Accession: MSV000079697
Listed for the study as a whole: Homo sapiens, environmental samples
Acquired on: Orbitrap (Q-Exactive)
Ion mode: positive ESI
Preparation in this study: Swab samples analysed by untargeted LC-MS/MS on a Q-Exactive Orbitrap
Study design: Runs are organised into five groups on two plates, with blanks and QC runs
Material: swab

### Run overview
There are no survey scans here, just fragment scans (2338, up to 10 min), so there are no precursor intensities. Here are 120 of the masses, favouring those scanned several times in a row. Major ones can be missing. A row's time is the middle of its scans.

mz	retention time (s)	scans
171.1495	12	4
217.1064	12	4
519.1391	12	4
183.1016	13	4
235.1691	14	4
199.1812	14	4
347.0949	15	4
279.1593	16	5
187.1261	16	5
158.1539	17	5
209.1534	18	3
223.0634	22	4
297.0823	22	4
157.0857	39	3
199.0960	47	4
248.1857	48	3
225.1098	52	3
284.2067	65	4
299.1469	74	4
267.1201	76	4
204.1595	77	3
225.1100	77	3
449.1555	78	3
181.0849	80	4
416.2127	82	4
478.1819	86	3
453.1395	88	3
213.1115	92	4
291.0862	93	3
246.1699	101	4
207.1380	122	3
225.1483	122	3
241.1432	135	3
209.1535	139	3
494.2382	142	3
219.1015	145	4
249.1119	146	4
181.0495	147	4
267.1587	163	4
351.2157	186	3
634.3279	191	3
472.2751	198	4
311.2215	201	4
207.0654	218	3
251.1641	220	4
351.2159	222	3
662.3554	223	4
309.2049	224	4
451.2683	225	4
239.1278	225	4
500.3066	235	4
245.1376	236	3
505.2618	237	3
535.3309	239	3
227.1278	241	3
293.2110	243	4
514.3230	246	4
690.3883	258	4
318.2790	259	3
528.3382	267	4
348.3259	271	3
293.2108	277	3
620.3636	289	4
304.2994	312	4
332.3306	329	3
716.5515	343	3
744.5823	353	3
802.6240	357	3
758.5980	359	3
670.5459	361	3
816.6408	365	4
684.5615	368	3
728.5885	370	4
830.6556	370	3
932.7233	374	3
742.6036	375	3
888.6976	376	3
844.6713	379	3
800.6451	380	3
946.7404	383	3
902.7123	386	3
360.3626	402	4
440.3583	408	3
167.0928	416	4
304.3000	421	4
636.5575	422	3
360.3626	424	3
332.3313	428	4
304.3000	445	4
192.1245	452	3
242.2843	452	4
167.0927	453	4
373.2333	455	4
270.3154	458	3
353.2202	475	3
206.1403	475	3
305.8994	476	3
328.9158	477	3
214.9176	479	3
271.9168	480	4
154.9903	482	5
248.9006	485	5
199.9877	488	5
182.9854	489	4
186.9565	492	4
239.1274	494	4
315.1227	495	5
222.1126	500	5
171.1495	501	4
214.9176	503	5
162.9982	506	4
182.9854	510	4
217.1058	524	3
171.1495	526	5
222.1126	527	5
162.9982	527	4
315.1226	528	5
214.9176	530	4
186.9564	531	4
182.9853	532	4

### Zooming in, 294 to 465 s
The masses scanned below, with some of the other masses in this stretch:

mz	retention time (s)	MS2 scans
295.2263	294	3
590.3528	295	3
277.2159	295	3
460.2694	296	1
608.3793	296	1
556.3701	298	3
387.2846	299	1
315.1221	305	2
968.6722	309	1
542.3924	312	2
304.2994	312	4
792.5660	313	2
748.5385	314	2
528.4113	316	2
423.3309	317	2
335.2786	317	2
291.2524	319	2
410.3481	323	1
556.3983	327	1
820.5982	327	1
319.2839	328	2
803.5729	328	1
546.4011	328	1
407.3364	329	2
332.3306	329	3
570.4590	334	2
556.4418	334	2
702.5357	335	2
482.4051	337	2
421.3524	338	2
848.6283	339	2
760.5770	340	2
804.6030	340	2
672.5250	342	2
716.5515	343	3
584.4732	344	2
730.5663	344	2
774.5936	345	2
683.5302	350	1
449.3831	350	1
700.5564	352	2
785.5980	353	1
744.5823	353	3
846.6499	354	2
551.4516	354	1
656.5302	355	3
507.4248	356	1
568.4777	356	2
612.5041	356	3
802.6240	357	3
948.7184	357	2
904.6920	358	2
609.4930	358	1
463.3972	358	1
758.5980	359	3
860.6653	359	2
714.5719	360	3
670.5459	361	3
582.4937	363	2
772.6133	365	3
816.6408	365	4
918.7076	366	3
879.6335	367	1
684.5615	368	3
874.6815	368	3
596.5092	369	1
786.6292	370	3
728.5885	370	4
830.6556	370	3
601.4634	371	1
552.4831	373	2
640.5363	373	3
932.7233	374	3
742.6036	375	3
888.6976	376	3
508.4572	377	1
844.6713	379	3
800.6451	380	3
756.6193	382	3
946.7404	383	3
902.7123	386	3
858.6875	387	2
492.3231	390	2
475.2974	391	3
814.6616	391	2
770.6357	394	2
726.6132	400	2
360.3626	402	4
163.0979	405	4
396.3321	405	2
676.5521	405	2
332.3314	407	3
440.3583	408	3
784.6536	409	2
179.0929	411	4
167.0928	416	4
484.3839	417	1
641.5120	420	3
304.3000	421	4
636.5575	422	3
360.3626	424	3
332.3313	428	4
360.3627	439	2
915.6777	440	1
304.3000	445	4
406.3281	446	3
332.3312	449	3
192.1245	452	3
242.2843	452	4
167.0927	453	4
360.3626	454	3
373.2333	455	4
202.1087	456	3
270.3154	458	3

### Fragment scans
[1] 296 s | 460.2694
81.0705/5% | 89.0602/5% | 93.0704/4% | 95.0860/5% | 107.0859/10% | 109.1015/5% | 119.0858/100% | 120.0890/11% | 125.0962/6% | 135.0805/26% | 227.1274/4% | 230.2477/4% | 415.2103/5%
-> Level 3: related to the [M+NH4]+ ion of Eplerenone, COC(=O)C1C=C2CC(=O)CCC2(C)C23OC2CC2(C)C(CCC24CCC(=O)O4)C13, with +C2H4 (+28.0313 Da). That gives C26H34O6 ([M+NH4]+). The link is tentative.
Peak assignments:
- 107.0859 = C8H11+
- 119.0858 = C9H11+
- 135.0805 = C9H11O+
- 415.2103 = C24H31O6+

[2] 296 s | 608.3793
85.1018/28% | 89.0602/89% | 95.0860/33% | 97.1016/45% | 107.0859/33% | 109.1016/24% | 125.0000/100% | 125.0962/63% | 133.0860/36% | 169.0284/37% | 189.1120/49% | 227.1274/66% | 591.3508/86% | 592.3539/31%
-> C26H59NO12P+; most likely C26H55O12P as [M+NH4]+. No structure assigned.
Ranked candidates for C26H55O12P [M+NH4]+:
- CCCCCCCCCCOCCOCCOCCOCCOCCOCCOCCOCCOP(=O)(O)O (in silico) 0.13
- something else 0.87
Peak assignments:
- 85.1018 = C6H13+
- 89.0602 = C4H9O2+
- 95.0860 = C7H11+
- 97.1016 = C7H13+
- 107.0859 = C8H11+
- 109.1016 = C8H13+
- 125.0000 = C2H6O4P+
- 125.0962 = C8H13O+
- 189.1120 = C9H17O4+
- 227.1274 = C12H19O4+
- 591.3508 = C26H56O12P+

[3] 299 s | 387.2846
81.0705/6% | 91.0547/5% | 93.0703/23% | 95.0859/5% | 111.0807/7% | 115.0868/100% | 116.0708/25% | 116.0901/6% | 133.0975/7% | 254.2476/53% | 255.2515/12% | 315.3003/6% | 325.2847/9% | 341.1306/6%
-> C20H39N2O5+; most likely C20H38N2O5 as [M+H]+. No structure assigned.
Ranked candidates for C20H38N2O5 [M+H]+:
- NCCCC(NC(=O)CCCCCCCCCCCCCC(=O)O)C(=O)O (in silico) 0.10
- 2-(16-aminohexadecanoylamino)butanedioic acid, NCCCCCCCCCCCCCCCC(=O)NC(CC(=O)O)C(=O)O 0.06
- something else 0.84
Peak assignments:
- 81.0705 = C6H9+
- 91.0547 = C7H7+
- 93.0703 = C7H9+
- 95.0859 = C7H11+
- 111.0807 = C7H11O+
- 115.0868 = C5H11N2O+
- 116.0708 = C5H10NO2+
- 254.2476 = C16H32NO+
- 315.3003 = C18H39N2O2+
- 325.2847 = C19H37N2O2+

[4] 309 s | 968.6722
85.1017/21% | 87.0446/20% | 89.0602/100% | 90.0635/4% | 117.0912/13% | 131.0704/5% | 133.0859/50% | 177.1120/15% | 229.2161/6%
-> C46H98NO19+; most likely C46H94O19 as [M+NH4]+. No structure assigned.
Peak assignments:
- 85.1017 = C6H13+
- 87.0446 = C4H7O2+
- 89.0602 = C4H9O2+
- 117.0912 = C6H13O2+
- 131.0704 = C6H11O3+
- 177.1120 = C8H17O4+
- 229.2161 = C14H29O2+

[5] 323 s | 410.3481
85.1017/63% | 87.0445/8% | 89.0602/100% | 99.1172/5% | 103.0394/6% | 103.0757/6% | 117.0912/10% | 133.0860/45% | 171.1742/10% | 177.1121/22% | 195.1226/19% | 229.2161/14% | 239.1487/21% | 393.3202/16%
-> C21H48NO6+; most likely C21H44O6 as [M+NH4]+. No structure assigned.
Ranked candidates for C21H44O6 [M+NH4]+:
- 2-[2-[2-[2-(2-undecoxyethoxy)ethoxy]ethoxy]ethoxy]ethanol, CCCCCCCCCCCOCCOCCOCCOCCOCCO 0.11
- CCCCCCCCCCOCC(C)OCCOCCOCCOCCO (in silico) 0.06
- CCCCCCCCCCOCCCOCCOCCOCCOCCO (in silico) 0.05
- something else 0.78
Peak assignments:
- 85.1017 = C6H13+
- 87.0445 = C4H7O2+
- 99.1172 = C7H15+
- 103.0394 = C4H7O3+
- 103.0757 = C5H11O2+
- 117.0912 = C6H13O2+
- 171.1742 = C11H23O+
- 195.1226 = C8H19O5+
- 239.1487 = C10H23O6+
- 393.3202 = C21H45O6+

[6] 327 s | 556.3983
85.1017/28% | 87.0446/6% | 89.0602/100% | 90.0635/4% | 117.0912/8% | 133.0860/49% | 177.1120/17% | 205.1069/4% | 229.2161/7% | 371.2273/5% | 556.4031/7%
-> Small ions: 117.0912 C6H13O2+, 89.0602 C4H9O2+, 87.0446 C4H7O2+, 85.1017 C6H13+. Possible markers: 89.0602 (polyethylene glycol unit). Tentative formulas, best first: C27H59NO8P+ 0.11. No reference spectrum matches.

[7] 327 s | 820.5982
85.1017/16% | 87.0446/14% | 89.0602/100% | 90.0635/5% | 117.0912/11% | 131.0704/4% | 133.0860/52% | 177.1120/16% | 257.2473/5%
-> Tentatively CCCCCCCCCCCCOCCOCCOCCOCCOCCOCCOCCOCCOCCOCCOCCOCCOCCOCCO or a related isomer (C40H82O15, [M+NH4]+). Likely class: Organooxygen compounds.
Peak assignments:
- 85.1017 = C6H13+
- 87.0446 = C4H7O2+
- 89.0602 = C4H9O2+
- 117.0912 = C6H13O2+
- 131.0704 = C6H11O3+
- 177.1120 = C8H17O4+
- 257.2473 = C16H33O2+

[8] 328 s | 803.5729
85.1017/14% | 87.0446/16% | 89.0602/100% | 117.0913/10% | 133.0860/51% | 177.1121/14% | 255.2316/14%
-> Appears at about the same time as scan 7, and the two masses fit one molecule, C40H82O15, as [M+NH4]+ there and [M+H]+ here. So this ion is probably C40H83O15+.
Peak assignments:
- 85.1017 = C6H13+
- 87.0446 = C4H7O2+
- 89.0602 = C4H9O2+
- 117.0913 = C6H13O2+
- 177.1121 = C8H17O4+
- 255.2316 = C16H31O2+

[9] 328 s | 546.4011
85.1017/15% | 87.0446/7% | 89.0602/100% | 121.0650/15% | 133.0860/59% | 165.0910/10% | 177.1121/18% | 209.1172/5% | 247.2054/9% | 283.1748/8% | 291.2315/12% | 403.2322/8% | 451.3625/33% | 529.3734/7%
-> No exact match. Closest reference: Nonoxynol-9, CCCCCCCCCc1ccc(OCCOCCOCCOCCOCCOCCOCCOCCOCCO)cc1 ([M+NH4]+ 634.4525), shifted by -88.0524 (-C4H8O2). That gives C29H52O8 ([M+NH4]+). The scaffold is a hypothesis.
Peak assignments:
- 85.1017 = C6H13+
- 87.0446 = C4H7O2+
- 121.0650 = C8H9O+
- 165.0910 = C10H13O2+
- 209.1172 = C12H17O3+
- 247.2054 = C17H27O+
- 291.2315 = C19H31O2+
- 403.2322 = C20H35O8+
- 529.3734 = C29H53O8+

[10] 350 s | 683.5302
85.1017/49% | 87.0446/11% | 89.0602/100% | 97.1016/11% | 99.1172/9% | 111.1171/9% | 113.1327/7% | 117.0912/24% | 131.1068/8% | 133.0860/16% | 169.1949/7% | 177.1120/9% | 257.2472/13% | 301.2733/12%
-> C36H75O11+; most likely C36H74O11 as [M+H]+. No structure assigned.
Ranked candidates for C36H74O11 [M+H]+:
- CCCCCCCCCCCCOCCOCCOCCOCCOCCOCCOCCOCCOCCOCCOCCCC 0.07
- CCCCCCCCCCCCCCCCOCCOCCOCCOCCOCCOCCOCCOCCOCCOCCO 0.04
- CCCCCCCCCCCCOCCOCC(C)OCC(C)OCC(C)OCC(C)OCCOCCOCCOCCOCCO (in silico) 0.04
- CCCCCCCCCCCCOCC(C)OCC(C)OCC(C)OCC(C)OCCOCCOCCOCCOCCOCCO 0.03
- something else 0.82
Peak assignments:
- 85.1017 = C6H13+
- 87.0446 = C4H7O2+
- 89.0602 = C4H9O2+
- 97.1016 = C7H13+
- 99.1172 = C7H15+
- 111.1171 = C8H15+
- 113.1327 = C8H17+
- 117.0912 = C6H13O2+
- 131.1068 = C7H15O2+
- 169.1949 = C12H25+
- 177.1120 = C8H17O4+
- 257.2472 = C16H33O2+
- 301.2733 = C18H37O3+

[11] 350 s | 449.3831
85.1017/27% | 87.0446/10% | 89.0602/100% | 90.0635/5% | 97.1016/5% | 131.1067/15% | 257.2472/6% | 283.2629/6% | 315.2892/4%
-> C25H53O6+; most likely C25H52O6 as [M+H]+. No structure assigned.
Peak assignments:
- 85.1017 = C6H13+
- 87.0446 = C4H7O2+
- 97.1016 = C7H13+
- 131.1067 = C7H15O2+
- 257.2472 = C16H33O2+
- 315.2892 = C19H39O3+

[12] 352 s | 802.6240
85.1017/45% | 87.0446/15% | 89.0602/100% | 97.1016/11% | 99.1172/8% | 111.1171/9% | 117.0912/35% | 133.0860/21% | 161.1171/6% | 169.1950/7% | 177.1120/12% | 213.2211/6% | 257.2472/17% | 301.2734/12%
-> Tentatively CCCCCCCCCCCCCCCCCOCCOCCOCCOCCOCCOCCOCCOCCOCCOCCOCCOCCO or a related isomer (C41H84O13, [M+NH4]+).
Peak assignments:
- 85.1017 = C6H13+
- 87.0446 = C4H7O2+
- 89.0602 = C4H9O2+
- 97.1016 = C7H13+
- 99.1172 = C7H15+
- 111.1171 = C8H15+
- 117.0912 = C6H13O2+
- 161.1171 = C8H17O3+
- 169.1950 = C12H25+
- 177.1120 = C8H17O4+
- 213.2211 = C14H29O+
- 257.2472 = C16H33O2+
- 301.2734 = C18H37O3+

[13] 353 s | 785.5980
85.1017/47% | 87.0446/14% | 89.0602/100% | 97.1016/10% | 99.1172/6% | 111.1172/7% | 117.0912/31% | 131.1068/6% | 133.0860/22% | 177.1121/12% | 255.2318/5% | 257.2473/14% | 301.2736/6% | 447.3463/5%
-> Appears at about the same time as scan 12, and the two masses fit one molecule, C41H84O13, as [M+NH4]+ there and [M+H]+ here. That would make the ion C41H85O13+.
Peak assignments:
- 85.1017 = C6H13+
- 87.0446 = C4H7O2+
- 89.0602 = C4H9O2+
- 97.1016 = C7H13+
- 99.1172 = C7H15+
- 111.1172 = C8H15+
- 117.0912 = C6H13O2+
- 131.1068 = C7H15O2+
- 177.1121 = C8H17O4+
- 255.2318 = C16H31O2+
- 257.2473 = C16H33O2+
- 301.2736 = C18H37O3+

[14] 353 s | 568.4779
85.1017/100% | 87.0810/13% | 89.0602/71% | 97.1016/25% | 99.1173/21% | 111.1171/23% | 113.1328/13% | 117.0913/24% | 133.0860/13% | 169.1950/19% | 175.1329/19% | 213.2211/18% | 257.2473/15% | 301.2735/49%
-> Tentatively CCCCCCCCCCCCOCC(C)OCC(C)OCC(C)OCC(C)OCCOCCOCCO or a related isomer (C30H62O8, [M+NH4]+). Likely class: Organooxygen compounds.
Peak assignments:
- 85.1017 = C6H13+
- 87.0810 = C5H11O+
- 97.1016 = C7H13+
- 99.1173 = C7H15+
- 111.1171 = C8H15+
- 113.1328 = C8H17+
- 117.0913 = C6H13O2+
- 169.1950 = C12H25+
- 175.1329 = C9H19O3+
- 213.2211 = C14H29O+
- 257.2473 = C16H33O2+
- 301.2735 = C18H37O3+

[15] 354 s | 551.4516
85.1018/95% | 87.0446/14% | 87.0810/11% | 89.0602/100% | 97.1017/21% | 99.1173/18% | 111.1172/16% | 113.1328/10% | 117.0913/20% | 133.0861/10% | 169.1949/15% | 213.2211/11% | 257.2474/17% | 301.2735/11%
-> Elutes with scan 14, and together they fit one molecule, C30H62O8, as [M+NH4]+ there and [M+H]+ here. So this ion is probably C30H63O8+.
Peak assignments:
- 85.1018 = C6H13+
- 87.0446 = C4H7O2+
- 87.0810 = C5H11O+
- 97.1017 = C7H13+
- 99.1173 = C7H15+
- 111.1172 = C8H15+
- 113.1328 = C8H17+
- 117.0913 = C6H13O2+
- 169.1949 = C12H25+
- 213.2211 = C14H29O+
- 257.2474 = C16H33O2+
- 301.2735 = C18H37O3+

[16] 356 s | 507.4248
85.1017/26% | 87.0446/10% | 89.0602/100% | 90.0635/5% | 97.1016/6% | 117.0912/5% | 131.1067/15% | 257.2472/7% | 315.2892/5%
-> C28H59O7+; most likely C28H58O7 as [M+H]+. No structure assigned. Likely class: Organooxygen compounds.
Peak assignments:
- 85.1017 = C6H13+
- 87.0446 = C4H7O2+
- 97.1016 = C7H13+
- 117.0912 = C6H13O2+
- 131.1067 = C7H15O2+
- 257.2472 = C16H33O2+
- 315.2892 = C19H39O3+

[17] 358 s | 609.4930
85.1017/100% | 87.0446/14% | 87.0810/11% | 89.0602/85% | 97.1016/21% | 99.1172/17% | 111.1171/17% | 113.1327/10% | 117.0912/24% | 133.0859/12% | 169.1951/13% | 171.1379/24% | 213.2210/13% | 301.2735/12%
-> Ion formula C33H69O9+; adduct and structure open. This ion alone may not settle the call.
Peak assignments:
- 85.1017 = C6H13+
- 87.0446 = C4H7O2+
- 87.0810 = C5H11O+
- 97.1016 = C7H13+
- 99.1172 = C7H15+
- 111.1171 = C8H15+
- 113.1327 = C8H17+
- 117.0912 = C6H13O2+
- 169.1951 = C12H25+
- 171.1379 = C10H19O2+
- 213.2210 = C14H29O+
- 301.2735 = C18H37O3+

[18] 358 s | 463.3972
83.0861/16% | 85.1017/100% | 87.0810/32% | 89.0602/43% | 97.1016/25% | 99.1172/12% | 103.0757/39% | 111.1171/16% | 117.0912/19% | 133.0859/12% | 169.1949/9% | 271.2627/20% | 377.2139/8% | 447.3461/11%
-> C26H55O6+; most likely C26H54O6 as [M+H]+. No structure assigned.
Peak assignments:
- 83.0861 = C6H11+
- 85.1017 = C6H13+
- 87.0810 = C5H11O+
- 97.1016 = C7H13+
- 99.1172 = C7H15+
- 103.0757 = C5H11O2+
- 111.1171 = C8H15+
- 117.0912 = C6H13O2+
- 169.1949 = C12H25+
- 271.2627 = C17H35O2+

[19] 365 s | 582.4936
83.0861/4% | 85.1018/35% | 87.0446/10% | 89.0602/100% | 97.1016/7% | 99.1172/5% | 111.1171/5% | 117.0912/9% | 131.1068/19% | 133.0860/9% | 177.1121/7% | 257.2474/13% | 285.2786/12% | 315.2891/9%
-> C31H68NO8+; most likely C31H64O8 as [M+NH4]+. No structure assigned.
Peak assignments:
- 83.0861 = C6H11+
- 85.1018 = C6H13+
- 87.0446 = C4H7O2+
- 97.1016 = C7H13+
- 99.1172 = C7H15+
- 111.1171 = C8H15+
- 117.0912 = C6H13O2+
- 131.1068 = C7H15O2+
- 257.2474 = C16H33O2+
- 285.2786 = C18H37O2+
- 315.2891 = C19H39O3+

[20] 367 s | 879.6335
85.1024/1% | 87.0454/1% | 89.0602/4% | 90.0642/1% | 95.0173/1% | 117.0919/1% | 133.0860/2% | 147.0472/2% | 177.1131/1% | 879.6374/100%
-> Tentative composition C45H92NaO14+. This ion alone may not settle the call.
Peak assignments:
- 89.0602 = C4H9O2+
- 117.0919 = C6H13O2+
- 177.1131 = C8H17O4+
- 879.6374 = C45H92NaO14+ precursor

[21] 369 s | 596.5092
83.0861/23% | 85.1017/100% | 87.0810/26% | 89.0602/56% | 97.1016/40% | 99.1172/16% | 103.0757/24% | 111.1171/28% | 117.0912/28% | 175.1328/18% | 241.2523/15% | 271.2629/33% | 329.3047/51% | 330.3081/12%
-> Tentatively CCCCCCCCCCCCCCCOCC(C)OCC(C)OCC(C)OCCOCCOCCOCCO or a related isomer (C32H66O8, [M+NH4]+).
Peak assignments:
- 83.0861 = C6H11+
- 85.1017 = C6H13+
- 87.0810 = C5H11O+
- 97.1016 = C7H13+
- 99.1172 = C7H15+
- 103.0757 = C5H11O2+
- 111.1171 = C8H15+
- 117.0912 = C6H13O2+
- 175.1328 = C9H19O3+
- 241.2523 = C16H33O+
- 271.2629 = C17H35O2+

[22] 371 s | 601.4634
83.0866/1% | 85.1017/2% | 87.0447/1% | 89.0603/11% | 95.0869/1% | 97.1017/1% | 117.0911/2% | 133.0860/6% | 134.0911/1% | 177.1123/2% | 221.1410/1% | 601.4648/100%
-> Appears at about the same time as scan 21, and together they fit one molecule, C32H66O8, as [M+NH4]+ there and [M+Na]+ here. Without that clue: Tentatively CCCCCCCCCCCCCCCCCCOCCOCCOCCOCCOCCOCCOCCO or a related isomer (C32H66O8, [M+Na]+). This ion alone may not settle the call.
Peak assignments:
- 83.0866 = C6H11+
- 85.1017 = C6H13+
- 87.0447 = C4H7O2+
- 97.1017 = C7H13+
- 117.0911 = C6H13O2+
- 601.4648 = C32H66NaO8+ precursor

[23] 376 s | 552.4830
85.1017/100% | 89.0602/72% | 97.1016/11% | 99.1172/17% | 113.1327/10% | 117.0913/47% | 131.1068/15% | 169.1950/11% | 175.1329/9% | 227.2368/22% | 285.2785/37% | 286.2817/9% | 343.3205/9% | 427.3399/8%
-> C30H66NO7+; most likely C30H62O7 as [M+NH4]+. No structure assigned.
Ranked candidates for C30H62O7 [M+NH4]+:
- CCCCCCCCCCCCOCC(C)OCC(C)OCC(C)OCC(C)OCC(C)OCC(C)O 0.43
- something else 0.57
Peak assignments:
- 85.1017 = C6H13+
- 97.1016 = C7H13+
- 99.1172 = C7H15+
- 113.1327 = C8H17+
- 117.0913 = C6H13O2+
- 131.1068 = C7H15O2+
- 169.1950 = C12H25+
- 175.1329 = C9H19O3+
- 227.2368 = C15H31O+
- 285.2785 = C18H37O2+

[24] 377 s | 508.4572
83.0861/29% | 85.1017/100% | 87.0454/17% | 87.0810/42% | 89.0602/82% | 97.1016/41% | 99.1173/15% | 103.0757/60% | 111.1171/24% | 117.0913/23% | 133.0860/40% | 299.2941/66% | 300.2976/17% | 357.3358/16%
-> C28H62NO6+; most likely C28H58O6 as [M+NH4]+. No structure assigned. Likely class: Organooxygen compounds.
Peak assignments:
- 83.0861 = C6H11+
- 85.1017 = C6H13+
- 87.0810 = C5H11O+
- 97.1016 = C7H13+
- 99.1173 = C7H15+
- 103.0757 = C5H11O2+
- 111.1171 = C8H15+
- 117.0913 = C6H13O2+

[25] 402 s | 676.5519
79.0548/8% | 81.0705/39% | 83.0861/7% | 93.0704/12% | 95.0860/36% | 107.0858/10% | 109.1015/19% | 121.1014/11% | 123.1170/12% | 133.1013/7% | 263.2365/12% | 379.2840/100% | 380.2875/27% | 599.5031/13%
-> Tentative composition C41H74NO6+.
Peak assignments:
- 79.0548 = C6H7+
- 81.0705 = C6H9+
- 83.0861 = C6H11+
- 93.0704 = C7H9+
- 95.0860 = C7H11+
- 107.0858 = C8H11+
- 109.1015 = C8H13+
- 121.1014 = C9H13+
- 123.1170 = C9H15+
- 263.2365 = C18H31O+
- 379.2840 = C23H39O4+
- 599.5031 = C39H67O4+

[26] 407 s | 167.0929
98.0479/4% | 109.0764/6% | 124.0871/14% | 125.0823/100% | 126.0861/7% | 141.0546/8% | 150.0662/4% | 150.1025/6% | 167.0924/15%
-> C7H11N4O+; most likely C7H10N4O as [M+H]+. No structure assigned.
Ranked candidates for C7H10N4O [M+H]+:
- CC(=O)Nc1nc(C)nc(C)n1 (in silico) 0.06
- CC(=O)Nc1nnc(C)c(C)n1 (in silico) 0.05
- N-[6-(methylamino)pyrimidin-4-yl]acetamide, CNc1cc(NC(C)=O)ncn1 0.04
- something else 0.85
Peak assignments:
- 109.0764 = C6H9N2+
- 124.0871 = C6H10N3+
- 125.0823 = C5H9N4+
- 150.0662 = C7H8N3O+
- 167.0924 = C7H11N4O+ precursor

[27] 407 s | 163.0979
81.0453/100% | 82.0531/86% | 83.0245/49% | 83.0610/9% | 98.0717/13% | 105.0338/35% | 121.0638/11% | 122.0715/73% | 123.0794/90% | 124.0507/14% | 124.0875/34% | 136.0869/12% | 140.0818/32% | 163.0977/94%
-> Ion formula C8H11N4+; adduct and structure open.
Peak assignments:
- 81.0453 = C4H5N2+
- 83.0610 = C4H7N2+
- 98.0717 = C4H8N3+
- 121.0638 = C6H7N3+•
- 122.0715 = C6H8N3+
- 123.0794 = C6H9N3+•
- 124.0875 = C6H10N3+
- 136.0869 = C7H10N3+
- 163.0977 = C8H11N4+ precursor

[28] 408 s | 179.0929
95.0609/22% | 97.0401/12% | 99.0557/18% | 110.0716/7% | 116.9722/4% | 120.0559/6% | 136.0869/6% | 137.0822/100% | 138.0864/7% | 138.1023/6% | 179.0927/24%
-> Ion formula C8H11N4O+; adduct and structure open.
Peak assignments:
- 95.0609 = C5H7N2+
- 97.0401 = C4H5N2O+
- 99.0557 = C4H7N2O+
- 110.0716 = C5H8N3+
- 120.0559 = C6H6N3+
- 136.0869 = C7H10N3+
- 137.0822 = C6H9N4+
- 179.0927 = C8H11N4O+ precursor

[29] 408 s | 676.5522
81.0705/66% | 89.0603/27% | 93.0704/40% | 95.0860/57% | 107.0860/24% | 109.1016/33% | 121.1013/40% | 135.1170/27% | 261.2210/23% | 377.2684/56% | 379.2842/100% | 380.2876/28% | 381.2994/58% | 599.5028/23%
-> C41H74NO6+; most likely C41H70O6 as [M+NH4]+. No structure assigned.
Peak assignments:
- 81.0705 = C6H9+
- 93.0704 = C7H9+
- 95.0860 = C7H11+
- 107.0860 = C8H11+
- 109.1016 = C8H13+
- 121.1013 = C9H13+
- 135.1170 = C10H15+
- 261.2210 = C18H29O+
- 377.2684 = C23H37O4+
- 379.2842 = C23H39O4+
- 381.2994 = C23H41O4+
- 599.5028 = C39H67O4+

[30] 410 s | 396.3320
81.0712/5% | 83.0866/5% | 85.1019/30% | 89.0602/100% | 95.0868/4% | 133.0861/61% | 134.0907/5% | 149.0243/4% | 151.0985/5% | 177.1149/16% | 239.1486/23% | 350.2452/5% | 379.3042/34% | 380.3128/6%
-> Tentatively 2-[2-[2-[2-(2-decoxyethoxy)ethoxy]ethoxy]ethoxy]ethanol, CCCCCCCCCCOCCOCCOCCOCCOCCO or a related isomer (C20H42O6, [M+NH4]+). Likely class: Organooxygen compounds.
Ranked candidates for C20H42O6 [M+NH4]+:
- 2-[2-[2-[2-(2-decoxyethoxy)ethoxy]ethoxy]ethoxy]ethanol, CCCCCCCCCCOCCOCCOCCOCCOCCO 0.31
- CCCCC(C)CCCCOCCOCCOCCOCCOCCO 0.06
- CCCCCCC(C)CCOCCOCCOCCOCCOCCO 0.05
- CC(C)CCCCCCCOCCOCCOCCOCCOCCO 0.04
- CCCCCC(C)CCCOCCOCCOCCOCCOCCO 0.04
- something else 0.50
Peak assignments:
- 83.0866 = C6H11+
- 85.1019 = C6H13+
- 89.0602 = C4H9O2+
- 239.1486 = C10H23O6+
- 379.3042 = C20H43O6+

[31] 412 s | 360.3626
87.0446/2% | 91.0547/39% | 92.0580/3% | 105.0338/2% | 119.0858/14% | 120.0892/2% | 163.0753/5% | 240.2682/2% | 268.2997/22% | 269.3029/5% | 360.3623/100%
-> Ion formula C25H46N+; adduct and structure open.
Peak assignments:
- 91.0547 = C7H7+
- 119.0858 = C9H11+
- 240.2682 = C16H34N+
- 268.2997 = C18H38N+
- 360.3623 = C25H46N+ precursor

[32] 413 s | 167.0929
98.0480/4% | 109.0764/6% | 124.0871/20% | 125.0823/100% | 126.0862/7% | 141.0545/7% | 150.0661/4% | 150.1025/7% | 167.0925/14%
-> Ion formula C7H11N4O+; adduct and structure open. Likely class: Organonitrogen compounds.
Peak assignments:
- 109.0764 = C6H9N2+
- 124.0871 = C6H10N3+
- 125.0823 = C5H9N4+
- 150.0661 = C7H8N3O+
- 167.0925 = C7H11N4O+ precursor

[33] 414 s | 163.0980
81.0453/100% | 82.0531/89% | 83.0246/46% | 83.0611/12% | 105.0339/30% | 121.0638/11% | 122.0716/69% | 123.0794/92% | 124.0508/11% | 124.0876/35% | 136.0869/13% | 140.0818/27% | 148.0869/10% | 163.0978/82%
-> Ion formula C8H11N4+; adduct and structure open.
Peak assignments:
- 81.0453 = C4H5N2+
- 83.0611 = C4H7N2+
- 121.0638 = C6H7N3+•
- 122.0716 = C6H8N3+
- 123.0794 = C6H9N3+•
- 124.0876 = C6H10N3+
- 136.0869 = C7H10N3+
- 163.0978 = C8H11N4+ precursor

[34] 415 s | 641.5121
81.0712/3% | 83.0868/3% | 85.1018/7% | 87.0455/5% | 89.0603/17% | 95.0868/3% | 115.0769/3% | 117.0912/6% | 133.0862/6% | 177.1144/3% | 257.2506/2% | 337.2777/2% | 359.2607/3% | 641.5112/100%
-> Tentative composition C39H70NaO5+.
Peak assignments:
- 85.1018 = C6H13+
- 117.0912 = C6H13O2+
- 641.5112 = C39H70NaO5+ precursor

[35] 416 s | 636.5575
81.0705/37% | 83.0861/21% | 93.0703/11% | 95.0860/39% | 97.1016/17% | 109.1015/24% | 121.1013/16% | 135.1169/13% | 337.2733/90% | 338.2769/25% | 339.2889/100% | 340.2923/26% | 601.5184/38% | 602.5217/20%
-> DG 18:1_18:2, C39H70O5, [M+NH4]+; diacylglycerol by its class-specific fragments.
Peak assignments:
- 81.0705 = C6H9+
- 83.0861 = C6H11+
- 93.0703 = C7H9+
- 95.0860 = C7H11+
- 97.1016 = C7H13+
- 109.1015 = C8H13+
- 121.1013 = C9H13+
- 135.1169 = C10H15+
- 337.2733 = C21H37O3+
- 339.2889 = C21H39O3+
- 601.5184 = C39H69O4+

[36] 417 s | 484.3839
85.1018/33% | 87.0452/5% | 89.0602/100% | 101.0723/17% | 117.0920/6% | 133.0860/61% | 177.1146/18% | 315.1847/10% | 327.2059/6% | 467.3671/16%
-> C24H54NO8+; most likely C24H50O8 as [M+NH4]+. No structure assigned. This scan alone may not settle the call.
Ranked candidates for C24H50O8 [M+NH4]+:
- CCCCCCCCCCOCCOCCOCCOCCOCCOCCOCCO 0.40
- something else 0.60
Peak assignments:
- 85.1018 = C6H13+
- 89.0602 = C4H9O2+
- 117.0920 = C6H13O2+
- 177.1146 = C11H15NO+•

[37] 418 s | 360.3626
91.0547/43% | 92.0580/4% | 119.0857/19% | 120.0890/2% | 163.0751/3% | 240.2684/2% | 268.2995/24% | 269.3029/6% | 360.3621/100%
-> Ion formula C25H46N+; adduct and structure open.
Peak assignments:
- 91.0547 = C7H7+
- 119.0857 = C9H11+
- 240.2684 = C16H34N+
- 268.2995 = C18H38N+
- 360.3621 = C25H46N+ precursor

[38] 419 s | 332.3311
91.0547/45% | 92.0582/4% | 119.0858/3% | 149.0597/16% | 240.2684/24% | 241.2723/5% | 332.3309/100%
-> Ion formula C23H42N+; adduct and structure open.
Peak assignments:
- 91.0547 = C7H7+
- 119.0858 = C9H11+
- 240.2684 = C16H34N+
- 332.3309 = C23H42N+ precursor

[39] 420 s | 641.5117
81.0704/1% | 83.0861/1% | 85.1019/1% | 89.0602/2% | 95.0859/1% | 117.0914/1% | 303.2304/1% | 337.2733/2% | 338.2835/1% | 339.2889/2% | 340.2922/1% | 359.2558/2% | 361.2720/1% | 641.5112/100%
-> Comes out with scan 35, and the two masses fit one molecule, C39H70O5, as [M+NH4]+ there and [M+Na]+ here. So this ion is probably C39H70NaO5+.
Peak assignments:
- 81.0704 = C6H9+
- 83.0861 = C6H11+
- 85.1019 = C6H13+
- 95.0859 = C7H11+
- 117.0914 = C6H13O2+
- 303.2304 = C18H32NaO2+
- 359.2558 = C21H36NaO3+
- 361.2720 = C21H38NaO3+
- 641.5112 = C39H70NaO5+ precursor

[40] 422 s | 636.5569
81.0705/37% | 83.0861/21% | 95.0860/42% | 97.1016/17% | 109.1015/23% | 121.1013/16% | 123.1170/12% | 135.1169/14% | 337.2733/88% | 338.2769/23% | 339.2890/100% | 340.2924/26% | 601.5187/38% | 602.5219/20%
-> diacylglycerol; DG 18:1_18:2; C39H70O5; [M+NH4]+. Chain lengths come from the fragments; sn-positions and double-bond positions are open.
Peak assignments:
- 81.0705 = C6H9+
- 83.0861 = C6H11+
- 95.0860 = C7H11+
- 97.1016 = C7H13+
- 109.1015 = C8H13+
- 121.1013 = C9H13+
- 123.1170 = C9H15+
- 135.1169 = C10H15+
- 337.2733 = C21H37O3+
- 339.2890 = C21H39O3+
- 601.5187 = C39H69O4+

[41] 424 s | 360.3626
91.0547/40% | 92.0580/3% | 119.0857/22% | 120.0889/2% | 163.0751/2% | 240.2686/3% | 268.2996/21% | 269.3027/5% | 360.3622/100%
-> Ion formula C25H46N+; adduct and structure open.
Peak assignments:
- 91.0547 = C7H7+
- 119.0857 = C9H11+
- 240.2686 = C16H34N+
- 268.2996 = C18H38N+
- 360.3622 = C25H46N+ precursor

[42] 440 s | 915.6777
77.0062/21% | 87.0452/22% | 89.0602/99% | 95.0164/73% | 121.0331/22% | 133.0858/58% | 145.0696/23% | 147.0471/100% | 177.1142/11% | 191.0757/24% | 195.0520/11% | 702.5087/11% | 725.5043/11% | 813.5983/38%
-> Small ions: 89.0602 C4H9O2+. Possible markers: 89.0602 (polyethylene glycol unit). Formula: undetermined. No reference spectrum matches.

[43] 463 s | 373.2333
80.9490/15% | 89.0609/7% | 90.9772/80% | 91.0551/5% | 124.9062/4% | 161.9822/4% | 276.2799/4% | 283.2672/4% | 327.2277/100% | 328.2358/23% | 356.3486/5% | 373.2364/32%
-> Mass differences fit CH2O2 to 327.2277. Small ions: 91.0551 C7H7+. Formula: undetermined. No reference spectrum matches.

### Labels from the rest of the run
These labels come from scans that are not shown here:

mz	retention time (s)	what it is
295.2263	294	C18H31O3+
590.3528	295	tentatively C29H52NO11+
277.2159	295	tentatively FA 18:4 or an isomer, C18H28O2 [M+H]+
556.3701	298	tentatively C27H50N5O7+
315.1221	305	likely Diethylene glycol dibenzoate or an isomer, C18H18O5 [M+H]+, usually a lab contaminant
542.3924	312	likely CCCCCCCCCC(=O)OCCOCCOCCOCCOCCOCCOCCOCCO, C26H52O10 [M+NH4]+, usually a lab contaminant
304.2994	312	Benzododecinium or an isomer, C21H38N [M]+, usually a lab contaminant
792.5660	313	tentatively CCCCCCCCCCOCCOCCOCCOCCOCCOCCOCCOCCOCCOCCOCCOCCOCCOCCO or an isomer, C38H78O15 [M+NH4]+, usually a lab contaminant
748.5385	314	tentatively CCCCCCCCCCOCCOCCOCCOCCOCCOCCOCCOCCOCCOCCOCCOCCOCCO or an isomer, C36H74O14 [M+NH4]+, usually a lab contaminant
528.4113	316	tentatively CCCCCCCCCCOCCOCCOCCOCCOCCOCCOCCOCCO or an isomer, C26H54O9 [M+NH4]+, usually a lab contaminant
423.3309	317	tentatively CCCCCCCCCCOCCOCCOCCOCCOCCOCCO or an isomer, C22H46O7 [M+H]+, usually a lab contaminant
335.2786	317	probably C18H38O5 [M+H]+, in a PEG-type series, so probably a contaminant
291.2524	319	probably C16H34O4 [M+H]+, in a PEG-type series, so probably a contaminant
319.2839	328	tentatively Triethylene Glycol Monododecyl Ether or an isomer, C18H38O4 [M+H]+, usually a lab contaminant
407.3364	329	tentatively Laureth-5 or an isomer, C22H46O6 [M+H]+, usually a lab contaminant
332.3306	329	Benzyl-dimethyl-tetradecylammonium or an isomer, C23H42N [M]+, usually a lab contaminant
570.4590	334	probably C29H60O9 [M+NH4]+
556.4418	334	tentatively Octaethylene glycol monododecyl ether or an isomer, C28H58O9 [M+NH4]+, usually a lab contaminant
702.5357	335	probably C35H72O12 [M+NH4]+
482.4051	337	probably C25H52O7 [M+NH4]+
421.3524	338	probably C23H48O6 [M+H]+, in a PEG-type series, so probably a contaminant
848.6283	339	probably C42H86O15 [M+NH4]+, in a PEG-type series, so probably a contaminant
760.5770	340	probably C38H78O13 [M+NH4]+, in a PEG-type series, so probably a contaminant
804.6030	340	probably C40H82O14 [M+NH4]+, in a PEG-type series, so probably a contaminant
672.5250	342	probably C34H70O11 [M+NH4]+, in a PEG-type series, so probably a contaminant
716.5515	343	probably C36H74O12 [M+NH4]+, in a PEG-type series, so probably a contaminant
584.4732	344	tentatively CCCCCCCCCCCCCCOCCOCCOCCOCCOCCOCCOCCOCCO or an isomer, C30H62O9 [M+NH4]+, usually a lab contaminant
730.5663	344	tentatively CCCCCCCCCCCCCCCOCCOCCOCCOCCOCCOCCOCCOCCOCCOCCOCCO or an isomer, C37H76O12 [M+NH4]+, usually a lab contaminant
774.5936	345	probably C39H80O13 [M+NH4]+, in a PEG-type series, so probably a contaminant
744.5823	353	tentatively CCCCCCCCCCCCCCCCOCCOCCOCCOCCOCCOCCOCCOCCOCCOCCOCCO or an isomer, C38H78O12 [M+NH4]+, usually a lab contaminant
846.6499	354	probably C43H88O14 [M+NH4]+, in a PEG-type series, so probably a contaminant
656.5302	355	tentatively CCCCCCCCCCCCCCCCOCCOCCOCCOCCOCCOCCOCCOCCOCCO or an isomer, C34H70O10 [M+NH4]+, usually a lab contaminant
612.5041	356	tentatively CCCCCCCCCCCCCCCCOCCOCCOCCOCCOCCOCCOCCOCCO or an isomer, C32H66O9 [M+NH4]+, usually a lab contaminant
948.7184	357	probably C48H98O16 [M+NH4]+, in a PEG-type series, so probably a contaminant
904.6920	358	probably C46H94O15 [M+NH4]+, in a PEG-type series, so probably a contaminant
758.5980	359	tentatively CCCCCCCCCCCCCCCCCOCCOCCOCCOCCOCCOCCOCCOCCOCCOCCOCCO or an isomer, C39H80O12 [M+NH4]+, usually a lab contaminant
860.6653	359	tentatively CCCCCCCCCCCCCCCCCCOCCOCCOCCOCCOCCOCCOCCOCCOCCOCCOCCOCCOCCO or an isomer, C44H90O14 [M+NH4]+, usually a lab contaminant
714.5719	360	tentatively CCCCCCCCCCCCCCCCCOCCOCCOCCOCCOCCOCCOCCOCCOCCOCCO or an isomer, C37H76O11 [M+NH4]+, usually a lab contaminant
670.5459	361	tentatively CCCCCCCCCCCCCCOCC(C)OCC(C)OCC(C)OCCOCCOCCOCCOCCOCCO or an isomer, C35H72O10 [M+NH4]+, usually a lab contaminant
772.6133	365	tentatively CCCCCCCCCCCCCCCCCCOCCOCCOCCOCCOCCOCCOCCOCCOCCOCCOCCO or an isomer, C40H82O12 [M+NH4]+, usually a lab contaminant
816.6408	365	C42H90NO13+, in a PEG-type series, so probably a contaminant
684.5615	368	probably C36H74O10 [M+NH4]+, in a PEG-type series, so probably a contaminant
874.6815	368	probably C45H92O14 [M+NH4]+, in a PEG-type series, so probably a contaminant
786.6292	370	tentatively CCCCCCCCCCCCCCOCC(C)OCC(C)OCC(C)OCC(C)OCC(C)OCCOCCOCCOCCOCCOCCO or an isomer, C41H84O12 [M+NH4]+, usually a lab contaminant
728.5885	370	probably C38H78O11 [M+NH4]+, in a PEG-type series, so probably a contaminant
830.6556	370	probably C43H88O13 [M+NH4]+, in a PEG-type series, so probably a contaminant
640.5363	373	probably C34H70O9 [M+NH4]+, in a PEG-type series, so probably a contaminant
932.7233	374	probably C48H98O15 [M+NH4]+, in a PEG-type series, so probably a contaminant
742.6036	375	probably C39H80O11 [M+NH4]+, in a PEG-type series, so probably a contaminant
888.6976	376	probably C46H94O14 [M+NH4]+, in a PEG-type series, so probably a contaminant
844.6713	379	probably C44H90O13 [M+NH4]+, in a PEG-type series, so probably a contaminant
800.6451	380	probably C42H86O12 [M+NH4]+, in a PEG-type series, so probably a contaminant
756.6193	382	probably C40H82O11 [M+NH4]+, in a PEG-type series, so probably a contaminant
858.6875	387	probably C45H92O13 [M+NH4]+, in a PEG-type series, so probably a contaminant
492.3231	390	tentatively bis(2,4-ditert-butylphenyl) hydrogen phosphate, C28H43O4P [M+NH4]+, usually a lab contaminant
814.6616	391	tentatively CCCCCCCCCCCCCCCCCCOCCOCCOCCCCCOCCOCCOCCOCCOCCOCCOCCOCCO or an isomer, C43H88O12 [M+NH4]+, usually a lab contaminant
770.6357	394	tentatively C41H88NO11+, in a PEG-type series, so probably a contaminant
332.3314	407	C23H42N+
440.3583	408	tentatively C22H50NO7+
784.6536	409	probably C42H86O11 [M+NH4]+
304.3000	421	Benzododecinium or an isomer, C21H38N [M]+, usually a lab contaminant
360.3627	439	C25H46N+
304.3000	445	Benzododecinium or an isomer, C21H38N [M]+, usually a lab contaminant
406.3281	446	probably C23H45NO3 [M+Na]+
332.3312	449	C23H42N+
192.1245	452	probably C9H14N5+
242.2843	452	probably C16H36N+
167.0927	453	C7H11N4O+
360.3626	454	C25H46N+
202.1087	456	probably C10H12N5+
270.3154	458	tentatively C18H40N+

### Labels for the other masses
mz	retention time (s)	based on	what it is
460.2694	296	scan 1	probably C26H34O6 [M+NH4]+
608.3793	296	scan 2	probably C26H55O12P [M+NH4]+
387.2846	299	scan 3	probably C20H38N2O5 [M+H]+
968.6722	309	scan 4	probably C46H94O19 [M+NH4]+
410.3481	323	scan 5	probably C21H44O6 [M+NH4]+
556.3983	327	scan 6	unassigned
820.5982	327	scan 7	tentatively CCCCCCCCCCCCOCCOCCOCCOCCOCCOCCOCCOCCOCCOCCOCCOCCOCCOCCO or an isomer, C40H82O15 [M+NH4]+, usually a lab contaminant
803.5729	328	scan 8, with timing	probably [M+H]+ of the molecule that gives 820.5982 (C40H82O15), usually a lab contaminant
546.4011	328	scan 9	probably C29H52O8 [M+NH4]+, in a PEG-type series, so probably a contaminant
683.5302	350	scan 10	probably C36H74O11 [M+H]+, in a PEG-type series, so probably a contaminant
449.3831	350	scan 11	probably C25H52O6 [M+H]+, in a PEG-type series, so probably a contaminant
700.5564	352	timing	probably [M+NH4]+ of the molecule that gives 683.5302 (C36H74O11), in a PEG-type series, so probably a contaminant
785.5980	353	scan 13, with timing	probably [M+H]+ of the molecule that gives 802.6240 (C41H84O13), usually a lab contaminant
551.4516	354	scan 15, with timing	probably [M+H]+ of the molecule that gives 568.4777 (C30H62O8), usually a lab contaminant
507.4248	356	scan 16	probably C28H58O7 [M+H]+, in a PEG-type series, so probably a contaminant
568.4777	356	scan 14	tentatively CCCCCCCCCCCCOCC(C)OCC(C)OCC(C)OCC(C)OCCOCCOCCO or an isomer, C30H62O8 [M+NH4]+, usually a lab contaminant
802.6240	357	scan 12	tentatively CCCCCCCCCCCCCCCCCOCCOCCOCCOCCOCCOCCOCCOCCOCCOCCOCCOCCO or an isomer, C41H84O13 [M+NH4]+, usually a lab contaminant
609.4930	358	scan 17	probably C33H69O9+
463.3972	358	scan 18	probably C26H54O6 [M+H]+, in a PEG-type series, so probably a contaminant
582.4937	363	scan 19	probably C31H64O8 [M+NH4]+, in a PEG-type series, so probably a contaminant
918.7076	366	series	likely a PEG-type polymer or detergent, in a series with steps of C2H4O
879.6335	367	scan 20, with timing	probably [M+Na]+ of the molecule that gives 874.6815 (C45H92O14), in a PEG-type series, so probably a contaminant
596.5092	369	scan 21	tentatively CCCCCCCCCCCCCCCOCC(C)OCC(C)OCC(C)OCCOCCOCCOCCO or an isomer, C32H66O8 [M+NH4]+, usually a lab contaminant
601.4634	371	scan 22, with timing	tentatively CCCCCCCCCCCCCCCCCCOCCOCCOCCOCCOCCOCCOCCO or an isomer, C32H66O8 [M+Na]+, usually a lab contaminant, though it may just be [M+Na]+ of the molecule that gives 596.5092 (C32H66O8), usually a lab contaminant
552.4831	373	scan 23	probably C30H62O7 [M+NH4]+, in a PEG-type series, so probably a contaminant
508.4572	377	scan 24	probably C28H58O6 [M+NH4]+, in a PEG-type series, so probably a contaminant
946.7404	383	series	likely a PEG-type polymer or detergent, in a series with steps of C2H4O
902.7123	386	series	likely a PEG-type polymer or detergent, in a series with steps of C2H4O
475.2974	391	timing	probably [M+H]+ of the molecule that gives 492.3231 (C28H43O4P), usually a lab contaminant
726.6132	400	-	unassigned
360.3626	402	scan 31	C25H46N+
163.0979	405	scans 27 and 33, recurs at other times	C8H11N4+ (perhaps background, or a peak's tail)
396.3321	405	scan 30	tentatively 2-[2-[2-[2-(2-decoxyethoxy)ethoxy]ethoxy]ethoxy]ethanol or an isomer, C20H42O6 [M+NH4]+, usually a lab contaminant
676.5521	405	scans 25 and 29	probably C41H70O6 [M+NH4]+
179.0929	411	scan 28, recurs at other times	C8H11N4O+ (perhaps background, or a peak's tail)
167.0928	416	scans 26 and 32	probably C7H10N4O [M+H]+
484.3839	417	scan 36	probably C24H50O8 [M+NH4]+
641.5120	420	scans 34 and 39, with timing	probably [M+Na]+ of the molecule that gives 636.5575 (DG 18:1_18:2)
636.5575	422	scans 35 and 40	DG 18:1_18:2, C39H70O5 [M+NH4]+
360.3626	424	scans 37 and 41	C25H46N+
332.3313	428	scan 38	C23H42N+
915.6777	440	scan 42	unassigned
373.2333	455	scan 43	unassigned

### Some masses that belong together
- At 327 s, 2 masses probably come from one molecule, tentatively CCCCCCCCCCCCOCCOCCOCCOCCOCCOCCOCCOCCOCCOCCOCCOCCOCCOCCO or an isomer (C40H82O15), usually a lab contaminant: 820.5982 [M+NH4]+ and 803.5729 [M+H]+.
- At 350 s, 2 masses probably come from one molecule, C36H74O11, in a PEG-type series, so probably a contaminant: 683.5302 [M+H]+ and 700.5564 [M+NH4]+.
- At 356 s, 2 masses probably come from one molecule, tentatively CCCCCCCCCCCCOCC(C)OCC(C)OCC(C)OCC(C)OCCOCCOCCO or an isomer (C30H62O8), usually a lab contaminant: 568.4777 [M+NH4]+ and 551.4516 [M+H]+.
- At 357 s, 2 masses probably come from one molecule, tentatively CCCCCCCCCCCCCCCCCOCCOCCOCCOCCOCCOCCOCCOCCOCCOCCOCCOCCO or an isomer (C41H84O13), usually a lab contaminant: 802.6240 [M+NH4]+ and 785.5980 [M+H]+.
- At 368 s, 2 masses probably come from one molecule, C45H92O14, in a PEG-type series, so probably a contaminant: 874.6815 [M+NH4]+ and 879.6335 [M+Na]+.
- At 390 s, 2 masses probably come from one molecule, tentatively bis(2,4-ditert-butylphenyl) hydrogen phosphate (C28H43O4P), usually a lab contaminant: 492.3231 [M+NH4]+ and 475.2974 [M+H]+.
- At 422 s, 2 masses probably come from one molecule, DG 18:1_18:2 (C39H70O5): 636.5575 [M+NH4]+ and 641.5120 [M+Na]+.